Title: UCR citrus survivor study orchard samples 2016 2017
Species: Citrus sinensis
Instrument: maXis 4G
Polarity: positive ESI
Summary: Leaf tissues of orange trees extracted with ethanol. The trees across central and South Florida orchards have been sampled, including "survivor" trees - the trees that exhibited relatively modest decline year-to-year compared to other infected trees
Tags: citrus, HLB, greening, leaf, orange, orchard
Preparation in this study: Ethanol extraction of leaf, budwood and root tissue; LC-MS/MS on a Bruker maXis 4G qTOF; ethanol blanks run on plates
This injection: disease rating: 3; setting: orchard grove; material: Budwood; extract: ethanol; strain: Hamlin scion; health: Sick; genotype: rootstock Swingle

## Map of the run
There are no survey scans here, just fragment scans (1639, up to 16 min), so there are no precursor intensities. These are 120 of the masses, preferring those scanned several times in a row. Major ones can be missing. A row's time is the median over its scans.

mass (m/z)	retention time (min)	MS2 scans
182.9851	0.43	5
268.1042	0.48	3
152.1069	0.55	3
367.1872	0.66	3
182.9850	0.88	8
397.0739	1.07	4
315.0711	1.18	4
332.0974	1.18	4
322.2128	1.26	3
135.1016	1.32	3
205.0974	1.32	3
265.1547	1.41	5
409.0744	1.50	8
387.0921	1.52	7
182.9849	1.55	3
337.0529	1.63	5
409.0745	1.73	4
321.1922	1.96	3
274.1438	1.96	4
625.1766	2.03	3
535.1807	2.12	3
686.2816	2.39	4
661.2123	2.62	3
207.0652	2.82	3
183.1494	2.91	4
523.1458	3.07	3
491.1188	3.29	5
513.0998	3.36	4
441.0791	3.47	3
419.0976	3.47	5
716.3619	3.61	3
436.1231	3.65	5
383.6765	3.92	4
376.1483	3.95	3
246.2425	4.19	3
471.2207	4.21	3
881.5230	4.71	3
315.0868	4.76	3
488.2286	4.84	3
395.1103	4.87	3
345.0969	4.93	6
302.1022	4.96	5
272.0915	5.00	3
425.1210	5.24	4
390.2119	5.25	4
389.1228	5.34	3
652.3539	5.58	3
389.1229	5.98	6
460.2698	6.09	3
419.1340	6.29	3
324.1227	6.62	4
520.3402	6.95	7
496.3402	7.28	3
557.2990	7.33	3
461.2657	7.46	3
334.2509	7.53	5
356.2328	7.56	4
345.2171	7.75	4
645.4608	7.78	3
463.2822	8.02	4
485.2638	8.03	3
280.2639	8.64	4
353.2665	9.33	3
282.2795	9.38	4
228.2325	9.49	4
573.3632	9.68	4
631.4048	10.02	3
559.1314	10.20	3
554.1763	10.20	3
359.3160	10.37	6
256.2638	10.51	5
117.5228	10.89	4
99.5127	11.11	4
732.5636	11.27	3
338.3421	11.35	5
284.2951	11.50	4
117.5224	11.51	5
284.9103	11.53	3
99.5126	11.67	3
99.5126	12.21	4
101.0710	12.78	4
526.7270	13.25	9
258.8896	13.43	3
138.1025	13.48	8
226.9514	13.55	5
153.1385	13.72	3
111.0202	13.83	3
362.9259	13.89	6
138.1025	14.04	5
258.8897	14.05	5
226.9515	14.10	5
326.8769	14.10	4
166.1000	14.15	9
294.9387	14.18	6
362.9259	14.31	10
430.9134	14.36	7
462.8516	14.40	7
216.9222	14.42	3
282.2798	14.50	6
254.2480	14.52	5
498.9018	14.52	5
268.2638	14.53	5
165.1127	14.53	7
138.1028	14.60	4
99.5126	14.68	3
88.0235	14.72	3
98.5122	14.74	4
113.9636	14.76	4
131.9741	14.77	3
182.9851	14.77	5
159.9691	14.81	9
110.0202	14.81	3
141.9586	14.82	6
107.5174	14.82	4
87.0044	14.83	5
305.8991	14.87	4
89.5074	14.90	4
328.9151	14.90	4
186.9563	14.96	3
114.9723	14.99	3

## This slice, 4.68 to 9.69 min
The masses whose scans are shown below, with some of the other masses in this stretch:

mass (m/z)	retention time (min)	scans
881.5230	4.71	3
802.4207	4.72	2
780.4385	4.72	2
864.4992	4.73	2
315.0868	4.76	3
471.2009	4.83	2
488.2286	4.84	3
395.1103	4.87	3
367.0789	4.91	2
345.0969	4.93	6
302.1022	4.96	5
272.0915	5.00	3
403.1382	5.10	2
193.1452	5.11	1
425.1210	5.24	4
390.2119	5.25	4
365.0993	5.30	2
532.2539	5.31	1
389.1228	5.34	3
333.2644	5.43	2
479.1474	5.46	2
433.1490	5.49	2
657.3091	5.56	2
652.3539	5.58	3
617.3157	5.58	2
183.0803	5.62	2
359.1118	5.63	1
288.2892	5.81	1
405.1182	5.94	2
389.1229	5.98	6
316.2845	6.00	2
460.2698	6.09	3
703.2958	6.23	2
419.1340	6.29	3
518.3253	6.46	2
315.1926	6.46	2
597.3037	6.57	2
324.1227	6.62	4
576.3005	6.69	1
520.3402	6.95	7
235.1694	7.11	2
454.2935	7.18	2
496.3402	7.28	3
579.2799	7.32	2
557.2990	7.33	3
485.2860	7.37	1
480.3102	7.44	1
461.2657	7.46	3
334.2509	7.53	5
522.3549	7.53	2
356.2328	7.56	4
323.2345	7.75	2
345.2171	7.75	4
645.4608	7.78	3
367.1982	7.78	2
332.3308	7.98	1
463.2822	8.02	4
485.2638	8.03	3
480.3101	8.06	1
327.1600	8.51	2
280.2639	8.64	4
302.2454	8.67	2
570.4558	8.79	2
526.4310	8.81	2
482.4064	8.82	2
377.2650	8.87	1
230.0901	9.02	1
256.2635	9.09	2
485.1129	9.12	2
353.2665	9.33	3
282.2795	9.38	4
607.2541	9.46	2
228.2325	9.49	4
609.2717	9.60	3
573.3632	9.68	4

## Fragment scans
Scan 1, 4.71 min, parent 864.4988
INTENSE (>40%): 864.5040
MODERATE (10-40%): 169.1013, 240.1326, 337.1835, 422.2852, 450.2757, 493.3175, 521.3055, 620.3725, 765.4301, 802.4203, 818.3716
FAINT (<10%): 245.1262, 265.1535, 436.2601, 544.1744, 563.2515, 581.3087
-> Fragments with one fitting formula: 169.1013 C13H13+.

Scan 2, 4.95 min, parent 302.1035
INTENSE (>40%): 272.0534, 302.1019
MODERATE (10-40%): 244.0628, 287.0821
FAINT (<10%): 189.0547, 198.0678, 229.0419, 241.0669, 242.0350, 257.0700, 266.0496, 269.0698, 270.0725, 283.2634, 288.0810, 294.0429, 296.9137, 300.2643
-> C16H16NO5+; most likely C16H15NO5 as [M+H]+. No structure assigned.

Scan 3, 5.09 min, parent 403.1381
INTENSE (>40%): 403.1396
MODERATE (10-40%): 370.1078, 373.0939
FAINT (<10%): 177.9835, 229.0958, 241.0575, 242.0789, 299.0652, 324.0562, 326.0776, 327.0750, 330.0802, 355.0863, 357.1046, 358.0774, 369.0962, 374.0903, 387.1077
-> Tentative composition C21H23O8+.

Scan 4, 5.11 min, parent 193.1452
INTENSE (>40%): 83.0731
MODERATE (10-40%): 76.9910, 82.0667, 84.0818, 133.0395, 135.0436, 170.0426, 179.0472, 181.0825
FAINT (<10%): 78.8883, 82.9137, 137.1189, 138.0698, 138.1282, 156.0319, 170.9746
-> Fragments with one fitting formula: 138.1282 C9H16N+, 84.0818 C5H10N+. Often a marker: 84.0818 (lysine or pipecolate immonium); isomers are possible.

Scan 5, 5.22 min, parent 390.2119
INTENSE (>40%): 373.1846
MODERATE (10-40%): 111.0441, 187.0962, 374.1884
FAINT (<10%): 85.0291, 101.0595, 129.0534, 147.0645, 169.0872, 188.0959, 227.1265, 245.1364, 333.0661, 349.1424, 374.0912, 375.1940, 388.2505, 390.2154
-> C18H32NO8+; most likely C18H28O8 as [M+NH4]+. No structure assigned.
Annotated peaks: m/z 111.0441 C6H7O2+ | m/z 169.0872 C9H13O3+ | m/z 187.0962 C9H15O4+ | m/z 227.1265 C12H19O4+ (loss of C6H13NO4) | m/z 245.1364 C12H21O5+ (loss of C6H11NO3) | m/z 373.1846 C18H29O8+ (loss of NH3) | m/z 390.2154 C18H32NO8+ (precursor)
Structure candidates for C18H28O8 [M+NH4]+, most likely first: O=C1CCCCC(=O)OCCCOC(=O)CCCCC(=O)OCCCO1 (in silico) (0.09) | CC1COC(=O)CCCCC(=O)OC(C)COC(=O)CCCCC(=O)O1 (in silico) (0.05) | CC1COC(=O)CCCCC(=O)OCC(C)OC(=O)CCCCC(=O)O1 (in silico) (0.03) | something else (0.83)

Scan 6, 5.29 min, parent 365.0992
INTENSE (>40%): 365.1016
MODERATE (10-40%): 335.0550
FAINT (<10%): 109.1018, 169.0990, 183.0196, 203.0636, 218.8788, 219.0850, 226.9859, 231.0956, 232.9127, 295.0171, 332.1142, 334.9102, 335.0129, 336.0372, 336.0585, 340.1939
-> Tentative composition C19H18NaO6+.

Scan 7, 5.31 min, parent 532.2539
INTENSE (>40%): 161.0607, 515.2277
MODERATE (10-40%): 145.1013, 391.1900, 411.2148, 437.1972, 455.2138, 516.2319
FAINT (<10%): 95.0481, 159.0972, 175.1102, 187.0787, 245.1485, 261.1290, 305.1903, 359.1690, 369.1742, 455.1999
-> Tentative composition C28H38NO9+.
Annotated peaks: m/z 95.0481 C6H7O+ | m/z 145.1013 C11H13+ | m/z 161.0607 C10H9O2+ | m/z 175.1102 C12H15O+ | m/z 261.1290 C19H17O+ | m/z 305.1903 C22H25O+ | m/z 359.1690 C17H27O8+ (loss of C11H11NO) | m/z 391.1900 C25H27O4+ | m/z 411.2148 C25H31O5+ (loss of C3H7NO4) | m/z 437.1972 C26H29O6+ | m/z 515.2277 C28H35O9+ (loss of NH3)
Structure candidates for C28H34O9 [M+NH4]+, most likely first: CC(=O)OC1CC2C(C)(C)OC3CC(=O)OCC32C2CCC3(C)C(c4ccoc4)OC(=O)C4OC43C12C (0.10) | something else (0.90)

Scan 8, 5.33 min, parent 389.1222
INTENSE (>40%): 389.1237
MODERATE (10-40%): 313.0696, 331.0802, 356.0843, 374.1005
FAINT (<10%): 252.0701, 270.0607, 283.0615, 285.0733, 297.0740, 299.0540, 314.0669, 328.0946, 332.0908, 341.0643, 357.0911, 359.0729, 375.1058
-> [M+H]+ of C20H20O8: Artemetin, COc1ccc(-c2oc3cc(OC)c(OC)c(O)c3c(=O)c2OC)cc1OC, or an isomer much like it. Class: Flavonoids.
Annotated peaks: m/z 283.0615 C16H11O5+ (loss of C4H10O3) | m/z 285.0733 C16H13O5+ (loss of C4H8O3) | m/z 297.0740 C17H13O5+ (loss of C3H8O3) | m/z 299.0540 C16H11O6+ (loss of C4H10O2) | m/z 313.0696 C17H13O6+ (loss of C3H8O2) | m/z 331.0802 C17H15O7+ (loss of C3H6O) | m/z 341.0643 C18H13O7+ | m/z 359.0729 C18H15O8+ (loss of C2H6) | m/z 389.1237 C20H21O8+ (precursor)
Structure candidates for C20H20O8 [M+H]+, most likely first: Artemetin, COc1ccc(-c2oc3cc(OC)c(OC)c(O)c3c(=O)c2OC)cc1OC (0.20) | something else (0.80)

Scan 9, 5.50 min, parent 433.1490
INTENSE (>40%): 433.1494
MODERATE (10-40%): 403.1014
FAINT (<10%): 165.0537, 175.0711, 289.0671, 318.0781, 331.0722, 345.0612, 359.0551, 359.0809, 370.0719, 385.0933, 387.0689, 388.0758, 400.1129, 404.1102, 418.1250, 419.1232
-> C22H25O9+; most likely C22H24O9 as [M+H]+. No structure assigned. Class: Flavonoids.
Annotated peaks: m/z 165.0537 C9H9O3+ | m/z 345.0612 C17H13O8+ (loss of C5H12O) | m/z 385.0933 C20H17O8+ | m/z 403.1014 C20H19O9+ (loss of C2H6) | m/z 433.1494 C22H25O9+ (precursor)

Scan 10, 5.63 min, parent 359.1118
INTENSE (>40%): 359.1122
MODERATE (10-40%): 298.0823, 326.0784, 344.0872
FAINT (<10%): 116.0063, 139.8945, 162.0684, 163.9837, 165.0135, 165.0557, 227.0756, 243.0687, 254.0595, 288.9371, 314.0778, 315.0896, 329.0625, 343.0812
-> C19H19O7+; most likely C19H18O7 as [M+H]+. No structure assigned.
Annotated peaks: m/z 165.0557 C9H9O3+ (loss of C10H10O4) | m/z 329.0625 C17H13O7+ (loss of C2H6) | m/z 343.0812 C18H15O7+ (loss of CH4) | m/z 359.1122 C19H19O7+ (precursor)

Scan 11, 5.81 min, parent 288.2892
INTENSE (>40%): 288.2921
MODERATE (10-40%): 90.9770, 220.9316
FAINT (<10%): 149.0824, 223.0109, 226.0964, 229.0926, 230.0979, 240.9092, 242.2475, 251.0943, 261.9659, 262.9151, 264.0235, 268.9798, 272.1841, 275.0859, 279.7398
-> Mass differences fit C2H6O to 242.2475.

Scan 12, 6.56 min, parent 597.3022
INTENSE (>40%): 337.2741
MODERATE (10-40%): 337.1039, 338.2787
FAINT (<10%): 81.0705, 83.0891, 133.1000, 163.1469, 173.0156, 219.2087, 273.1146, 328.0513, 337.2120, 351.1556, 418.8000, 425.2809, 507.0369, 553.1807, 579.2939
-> Tentatively the lipid LPI 18:2 (C27H49O12P, [M+H]+).
Annotated peaks: m/z 337.1039 C13H22O8P+ | m/z 337.2741 C21H37O3+ | m/z 579.2939 C27H48O11P+ (loss of H2O)

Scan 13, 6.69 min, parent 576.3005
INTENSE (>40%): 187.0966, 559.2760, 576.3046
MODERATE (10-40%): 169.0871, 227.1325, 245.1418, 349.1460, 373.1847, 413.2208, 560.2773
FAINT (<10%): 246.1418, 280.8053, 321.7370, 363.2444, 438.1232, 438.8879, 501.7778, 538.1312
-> Mass differences fit NH3 to 559.2760. Ranked ion formulas (unconfirmed): C31H46NO7S+ 0.16.

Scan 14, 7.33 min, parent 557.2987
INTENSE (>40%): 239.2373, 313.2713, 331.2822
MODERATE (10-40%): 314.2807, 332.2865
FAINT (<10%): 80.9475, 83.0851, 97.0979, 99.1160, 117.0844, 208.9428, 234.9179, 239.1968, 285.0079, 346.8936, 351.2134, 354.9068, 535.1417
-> C25H49O11S+; most likely C25H48O11S as [M+H]+. No structure assigned. Class: Glycerolipids.
Annotated peaks: m/z 83.0851 C6H11+ | m/z 99.1160 C7H15+ | m/z 239.2373 C16H31O+ | m/z 313.2713 C19H37O3+ | m/z 331.2822 C19H39O4+

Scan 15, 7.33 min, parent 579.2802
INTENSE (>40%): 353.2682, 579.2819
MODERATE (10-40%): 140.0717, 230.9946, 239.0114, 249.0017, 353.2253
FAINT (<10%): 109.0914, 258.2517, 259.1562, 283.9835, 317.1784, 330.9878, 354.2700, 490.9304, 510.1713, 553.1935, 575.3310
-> Appears at about the same time as scan 14, and the two masses fit one molecule, C25H48O11S, as [M+H]+ there and [M+Na]+ here. Tentatively the lipid SQMG 16:0 (C25H48O11S, [M+Na]+).
Annotated peaks: m/z 317.1784 C16H29O4S+ | m/z 579.2819 C25H48NaO11S+ (precursor)

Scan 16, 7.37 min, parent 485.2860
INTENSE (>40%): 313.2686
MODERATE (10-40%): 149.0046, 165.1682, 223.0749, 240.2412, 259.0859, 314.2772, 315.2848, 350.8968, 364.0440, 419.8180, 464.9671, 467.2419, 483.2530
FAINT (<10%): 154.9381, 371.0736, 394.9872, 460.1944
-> Tentative composition C22H46O9P+. This scan alone may not settle the call.

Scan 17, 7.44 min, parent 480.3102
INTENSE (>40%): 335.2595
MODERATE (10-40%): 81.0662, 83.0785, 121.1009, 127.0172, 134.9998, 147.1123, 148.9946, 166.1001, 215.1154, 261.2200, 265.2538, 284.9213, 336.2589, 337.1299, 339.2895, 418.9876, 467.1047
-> LPE 18:1, C23H46NO7P, [M+H]+; lysophosphatidylethanolamine by its class-specific fragments.
Annotated peaks: m/z 121.1009 C9H13+ | m/z 261.2200 C18H29O+ | m/z 265.2538 C18H33O+ | m/z 335.2595 C21H35O3+ | m/z 339.2895 C21H39O3+ (loss of C2H8NO4P)

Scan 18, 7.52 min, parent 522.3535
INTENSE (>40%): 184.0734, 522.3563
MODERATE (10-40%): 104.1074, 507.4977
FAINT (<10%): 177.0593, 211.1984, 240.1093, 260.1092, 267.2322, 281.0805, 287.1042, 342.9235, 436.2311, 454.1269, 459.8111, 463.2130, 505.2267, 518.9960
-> Level 3: LPC 18:1 | C26H52NO7P | [M+H]+.
Annotated peaks: m/z 104.1074 C5H14NO+ | m/z 184.0734 C5H15NO4P+ | m/z 267.2322 C17H31O2+ | m/z 522.3563 C26H53NO7P+ (precursor)

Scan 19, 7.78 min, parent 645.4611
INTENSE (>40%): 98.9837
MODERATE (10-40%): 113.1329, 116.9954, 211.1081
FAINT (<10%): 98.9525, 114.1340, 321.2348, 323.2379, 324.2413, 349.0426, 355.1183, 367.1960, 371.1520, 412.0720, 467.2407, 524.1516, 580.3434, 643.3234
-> Composition C32H71O8P2+; not identified further.
Annotated peaks: m/z 98.9837 H4O4P+ | m/z 113.1329 C8H17+ | m/z 211.1081 C8H20O4P+ | m/z 323.2379 C23H31O+
Structure candidates for C16H35O4P [2M+H]+, most likely first: Bis(2-ethylhexyl) phosphate, CCCCC(CC)COP(=O)(O)OCC(CC)CCCC (0.25) | bis(6-methylheptyl) hydrogen phosphate, CC(C)CCCCCOP(=O)(O)OCCCCCC(C)C (0.04) | something else (0.71)

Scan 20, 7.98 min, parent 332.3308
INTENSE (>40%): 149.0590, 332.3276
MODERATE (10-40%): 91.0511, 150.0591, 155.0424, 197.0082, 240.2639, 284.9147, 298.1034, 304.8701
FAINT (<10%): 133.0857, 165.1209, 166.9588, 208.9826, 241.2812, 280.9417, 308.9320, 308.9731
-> Tentative composition C23H42N+. Some main peaks are unassigned, so the spectrum may be mixed.

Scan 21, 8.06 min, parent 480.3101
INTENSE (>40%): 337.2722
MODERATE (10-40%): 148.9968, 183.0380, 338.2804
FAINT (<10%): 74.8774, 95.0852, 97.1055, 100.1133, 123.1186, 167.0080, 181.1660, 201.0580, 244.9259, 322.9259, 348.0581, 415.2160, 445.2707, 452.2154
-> Composition C23H47NO7P+; not identified further. Class: Glycerophospholipids.
Annotated peaks: m/z 95.0852 C7H11+ | m/z 337.2722 C21H37O3+ | m/z 338.2804 C17H41NO3P+ (loss of C6H6O4)
Structure candidates for C23H43O7P [M+NH4]+, most likely first: CCCCCC=CCC=CCCCCCCCC(=O)OCC(O)COP(=O)(O)OCC (0.44) | something else (0.56)

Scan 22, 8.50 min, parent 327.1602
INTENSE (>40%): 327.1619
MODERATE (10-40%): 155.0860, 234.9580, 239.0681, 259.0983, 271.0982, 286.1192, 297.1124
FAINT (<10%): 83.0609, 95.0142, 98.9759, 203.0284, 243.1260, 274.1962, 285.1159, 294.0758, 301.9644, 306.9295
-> Tentative composition C20H23O4+.

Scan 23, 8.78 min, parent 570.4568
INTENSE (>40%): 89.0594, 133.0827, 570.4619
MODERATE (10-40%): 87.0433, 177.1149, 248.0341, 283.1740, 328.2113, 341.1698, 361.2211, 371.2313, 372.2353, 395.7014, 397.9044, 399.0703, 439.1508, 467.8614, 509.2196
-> Fragments with one fitting formula: 89.0594 C4H9O2+, 87.0433 C4H7O2+. Often a marker: 89.0594 (polyethylene glycol unit); isomers are possible.

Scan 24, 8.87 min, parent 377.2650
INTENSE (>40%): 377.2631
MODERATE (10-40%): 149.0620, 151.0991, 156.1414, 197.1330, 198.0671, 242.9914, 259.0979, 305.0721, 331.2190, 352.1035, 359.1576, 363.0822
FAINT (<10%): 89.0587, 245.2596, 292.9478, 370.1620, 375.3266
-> Composition C21H38NaO4+; not identified further. Another ion of the same compound would help confirm this.

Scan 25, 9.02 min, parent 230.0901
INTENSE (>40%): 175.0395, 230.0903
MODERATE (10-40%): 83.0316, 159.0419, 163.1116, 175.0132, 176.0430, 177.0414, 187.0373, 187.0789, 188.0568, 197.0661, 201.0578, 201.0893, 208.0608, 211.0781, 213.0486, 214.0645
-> Tentative composition C14H13O3+. The selected precursor is its M+1 isotope peak.

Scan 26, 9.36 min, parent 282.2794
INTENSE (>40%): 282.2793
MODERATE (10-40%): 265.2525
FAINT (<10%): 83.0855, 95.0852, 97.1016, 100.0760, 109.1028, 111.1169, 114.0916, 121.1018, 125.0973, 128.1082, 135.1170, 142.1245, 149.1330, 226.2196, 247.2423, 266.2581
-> Composition C18H36NO+; not identified further. Class: Fatty Acyls.
Annotated peaks: m/z 83.0855 C6H11+ (loss of C12H25NO) | m/z 95.0852 C7H11+ (loss of C11H25NO) | m/z 97.1016 C7H13+ (loss of C11H23NO) | m/z 100.0760 C5H10NO+ (loss of C13H26) | m/z 111.1169 C8H15+ (loss of C10H21NO) | m/z 114.0916 C6H12NO+ (loss of C12H24) | m/z 121.1018 C9H13+ | m/z 125.0973 C8H13O+ (loss of C10H23N) | m/z 128.1082 C7H14NO+ (loss of C11H22) | m/z 135.1170 C10H15+ | m/z 149.1330 C11H17+ | m/z 247.2423 C18H31+ (loss of H2O + NH3) | m/z 265.2525 C18H33O+ (loss of NH3) | m/z 282.2793 C18H36NO+ (precursor)

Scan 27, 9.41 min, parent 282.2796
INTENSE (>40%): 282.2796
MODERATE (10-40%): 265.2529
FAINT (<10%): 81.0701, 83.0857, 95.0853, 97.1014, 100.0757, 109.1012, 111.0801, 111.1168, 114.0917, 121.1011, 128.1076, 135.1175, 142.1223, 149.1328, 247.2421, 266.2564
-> C18H36NO+; most likely C18H35NO as [M+H]+. No structure assigned.
Annotated peaks: m/z 81.0701 C6H9+ | m/z 83.0857 C6H11+ (loss of C12H25NO) | m/z 95.0853 C7H11+ (loss of C11H25NO) | m/z 97.1014 C7H13+ (loss of C11H23NO) | m/z 100.0757 C5H10NO+ (loss of C13H26) | m/z 109.1012 C8H13+ (loss of C10H23NO) | m/z 111.0801 C7H11O+ (loss of C11H25N) | m/z 111.1168 C8H15+ (loss of C10H21NO) | m/z 114.0917 C6H12NO+ (loss of C12H24) | m/z 121.1011 C9H13+ | m/z 128.1076 C7H14NO+ (loss of C11H22) | m/z 135.1175 C10H15+ | m/z 142.1223 C8H16NO+ (loss of C10H20) | m/z 149.1328 C11H17+ | m/z 247.2421 C18H31+ (loss of H2O + NH3) | m/z 265.2529 C18H33O+ (loss of NH3) | m/z 282.2796 C18H36NO+ (precursor)

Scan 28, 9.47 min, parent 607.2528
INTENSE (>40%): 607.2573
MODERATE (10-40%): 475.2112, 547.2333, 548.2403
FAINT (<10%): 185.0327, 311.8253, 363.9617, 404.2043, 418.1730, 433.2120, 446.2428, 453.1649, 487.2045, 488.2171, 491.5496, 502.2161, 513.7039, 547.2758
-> Mass differences fit C2H4O2 to 547.2333, C5H8O4 to 475.2112.

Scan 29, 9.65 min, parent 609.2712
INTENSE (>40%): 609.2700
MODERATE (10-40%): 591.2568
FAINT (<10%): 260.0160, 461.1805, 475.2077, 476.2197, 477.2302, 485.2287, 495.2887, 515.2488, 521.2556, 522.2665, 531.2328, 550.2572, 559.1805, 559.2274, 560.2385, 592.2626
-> Tentative composition C35H37N4O6+. Class: Tetrapyrroles and derivatives.
Annotated peaks: m/z 461.1805 C25H25N4O5+ (loss of C10H12O) | m/z 475.2077 C29H31O6+ (loss of C6H6N4) | m/z 477.2302 C30H29N4O2+ (loss of C5H8O4) | m/z 515.2488 C31H35N2O5+ (loss of C4H2N2O) | m/z 521.2556 C32H33N4O3+ (loss of C3H4O3) | m/z 522.2665 C34H36NO4+ (loss of CHN3O2) | m/z 591.2568 C35H35N4O5+ (loss of H2O) | m/z 609.2700 C35H37N4O6+ (precursor)

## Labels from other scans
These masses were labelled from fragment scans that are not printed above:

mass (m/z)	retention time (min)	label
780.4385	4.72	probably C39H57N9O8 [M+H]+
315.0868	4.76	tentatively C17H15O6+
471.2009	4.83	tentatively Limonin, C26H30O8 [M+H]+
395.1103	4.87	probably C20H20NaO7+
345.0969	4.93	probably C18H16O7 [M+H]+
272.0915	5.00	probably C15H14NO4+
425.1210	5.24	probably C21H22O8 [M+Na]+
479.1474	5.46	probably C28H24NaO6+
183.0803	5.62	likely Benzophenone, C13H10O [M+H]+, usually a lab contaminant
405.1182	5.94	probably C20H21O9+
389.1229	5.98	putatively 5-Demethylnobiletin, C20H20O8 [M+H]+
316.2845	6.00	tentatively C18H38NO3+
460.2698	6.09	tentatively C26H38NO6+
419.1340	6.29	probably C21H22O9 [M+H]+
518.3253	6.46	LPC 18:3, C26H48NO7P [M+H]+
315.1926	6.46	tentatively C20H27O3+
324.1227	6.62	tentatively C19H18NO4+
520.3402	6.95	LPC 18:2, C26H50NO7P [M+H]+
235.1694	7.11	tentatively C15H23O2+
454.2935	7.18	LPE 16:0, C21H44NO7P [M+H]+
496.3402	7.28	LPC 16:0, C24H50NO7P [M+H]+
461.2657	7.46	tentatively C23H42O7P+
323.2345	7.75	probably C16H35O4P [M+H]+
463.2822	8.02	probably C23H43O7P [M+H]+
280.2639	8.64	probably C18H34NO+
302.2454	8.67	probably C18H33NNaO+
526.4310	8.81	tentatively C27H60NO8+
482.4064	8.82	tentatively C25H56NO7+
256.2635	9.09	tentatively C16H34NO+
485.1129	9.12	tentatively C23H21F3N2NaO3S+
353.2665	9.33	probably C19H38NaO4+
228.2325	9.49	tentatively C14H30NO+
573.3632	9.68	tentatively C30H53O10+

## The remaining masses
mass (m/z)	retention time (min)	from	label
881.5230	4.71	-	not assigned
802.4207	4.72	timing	probably [M+Na]+ of the molecule that gives 780.4385 (C39H57N9O8)
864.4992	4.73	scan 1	not assigned
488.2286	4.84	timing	probably [M+NH4]+ of the molecule that gives 471.2009 (tentatively Limonin)
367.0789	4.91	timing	probably [M+Na]+ of the molecule that gives 345.0969 (C18H16O7)
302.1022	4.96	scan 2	probably C16H15NO5 [M+H]+
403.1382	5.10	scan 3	tentatively C21H23O8+
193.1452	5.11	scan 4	not assigned
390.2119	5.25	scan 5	probably C18H28O8 [M+NH4]+
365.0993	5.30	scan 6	tentatively C19H18NaO6+
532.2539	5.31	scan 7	tentatively C28H38NO9+
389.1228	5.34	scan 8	Artemetin or an isomer, C20H20O8 [M+H]+
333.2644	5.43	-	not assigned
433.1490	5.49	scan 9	probably C22H24O9 [M+H]+
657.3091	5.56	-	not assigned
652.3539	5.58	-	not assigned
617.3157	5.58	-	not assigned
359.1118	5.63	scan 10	probably C19H18O7 [M+H]+
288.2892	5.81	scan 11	not assigned
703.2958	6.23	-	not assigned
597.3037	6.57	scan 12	tentatively LPI 18:2, C27H49O12P [M+H]+
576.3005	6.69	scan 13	not assigned
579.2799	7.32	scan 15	tentatively SQMG 16:0, C25H48O11S [M+Na]+
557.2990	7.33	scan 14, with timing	probably [M+H]+ of the molecule that gives 579.2799 (tentatively SQMG 16:0)
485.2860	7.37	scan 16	tentatively C22H46O9P+
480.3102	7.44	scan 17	LPE 18:1, C23H46NO7P [M+H]+
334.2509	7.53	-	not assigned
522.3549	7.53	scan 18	LPC 18:1, C26H52NO7P [M+H]+
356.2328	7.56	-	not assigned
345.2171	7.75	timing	probably [M+Na]+ of the molecule that gives 323.2345 (C16H35O4P)
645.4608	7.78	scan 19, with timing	probably [2M+H]+ of the molecule that gives 323.2345 (C16H35O4P)
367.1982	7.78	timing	probably [M+2Na-H]+ of the molecule that gives 323.2345 (C16H35O4P)
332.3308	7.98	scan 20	tentatively C23H42N+ (the spectrum may be mixed)
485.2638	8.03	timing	probably [M+Na]+ of the molecule that gives 463.2822 (C23H43O7P)
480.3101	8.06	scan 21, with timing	probably [M+NH4]+ of the molecule that gives 463.2822 (C23H43O7P)
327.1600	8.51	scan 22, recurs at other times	tentatively C20H23O4+ (perhaps background, or a peak's tail)
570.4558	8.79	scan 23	not assigned
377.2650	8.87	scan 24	probably C21H38NaO4+
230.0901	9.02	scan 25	perhaps an isotope peak of C14H13O3+
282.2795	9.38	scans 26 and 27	probably C18H35NO [M+H]+
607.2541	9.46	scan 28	not assigned
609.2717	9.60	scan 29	tentatively C35H37N4O6+

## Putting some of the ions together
- At 4.72 min, 2 masses probably come from one molecule, C39H57N9O8: 780.4385 [M+H]+ and 802.4207 [M+Na]+.
- At 4.83 min, 2 masses probably come from one molecule, tentatively Limonin (C26H30O8): 471.2009 [M+H]+ and 488.2286 [M+NH4]+.
- At 4.93 min, 2 masses probably come from one molecule, C18H16O7: 345.0969 [M+H]+ and 367.0789 [M+Na]+.
- At 7.32 min, 2 masses probably come from one molecule, tentatively SQMG 16:0 (C25H48O11S): 579.2799 [M+Na]+ and 557.2990 [M+H]+.
- At 7.75 min, 4 masses probably come from one molecule, C16H35O4P: 323.2345 [M+H]+, 345.2171 [M+Na]+, 367.1982 [M+2Na-H]+ and 645.4608 [2M+H]+.
- At 8.02 min, 3 masses probably come from one molecule, C23H43O7P: 463.2822 [M+H]+, 485.2638 [M+Na]+ and 480.3101 [M+NH4]+.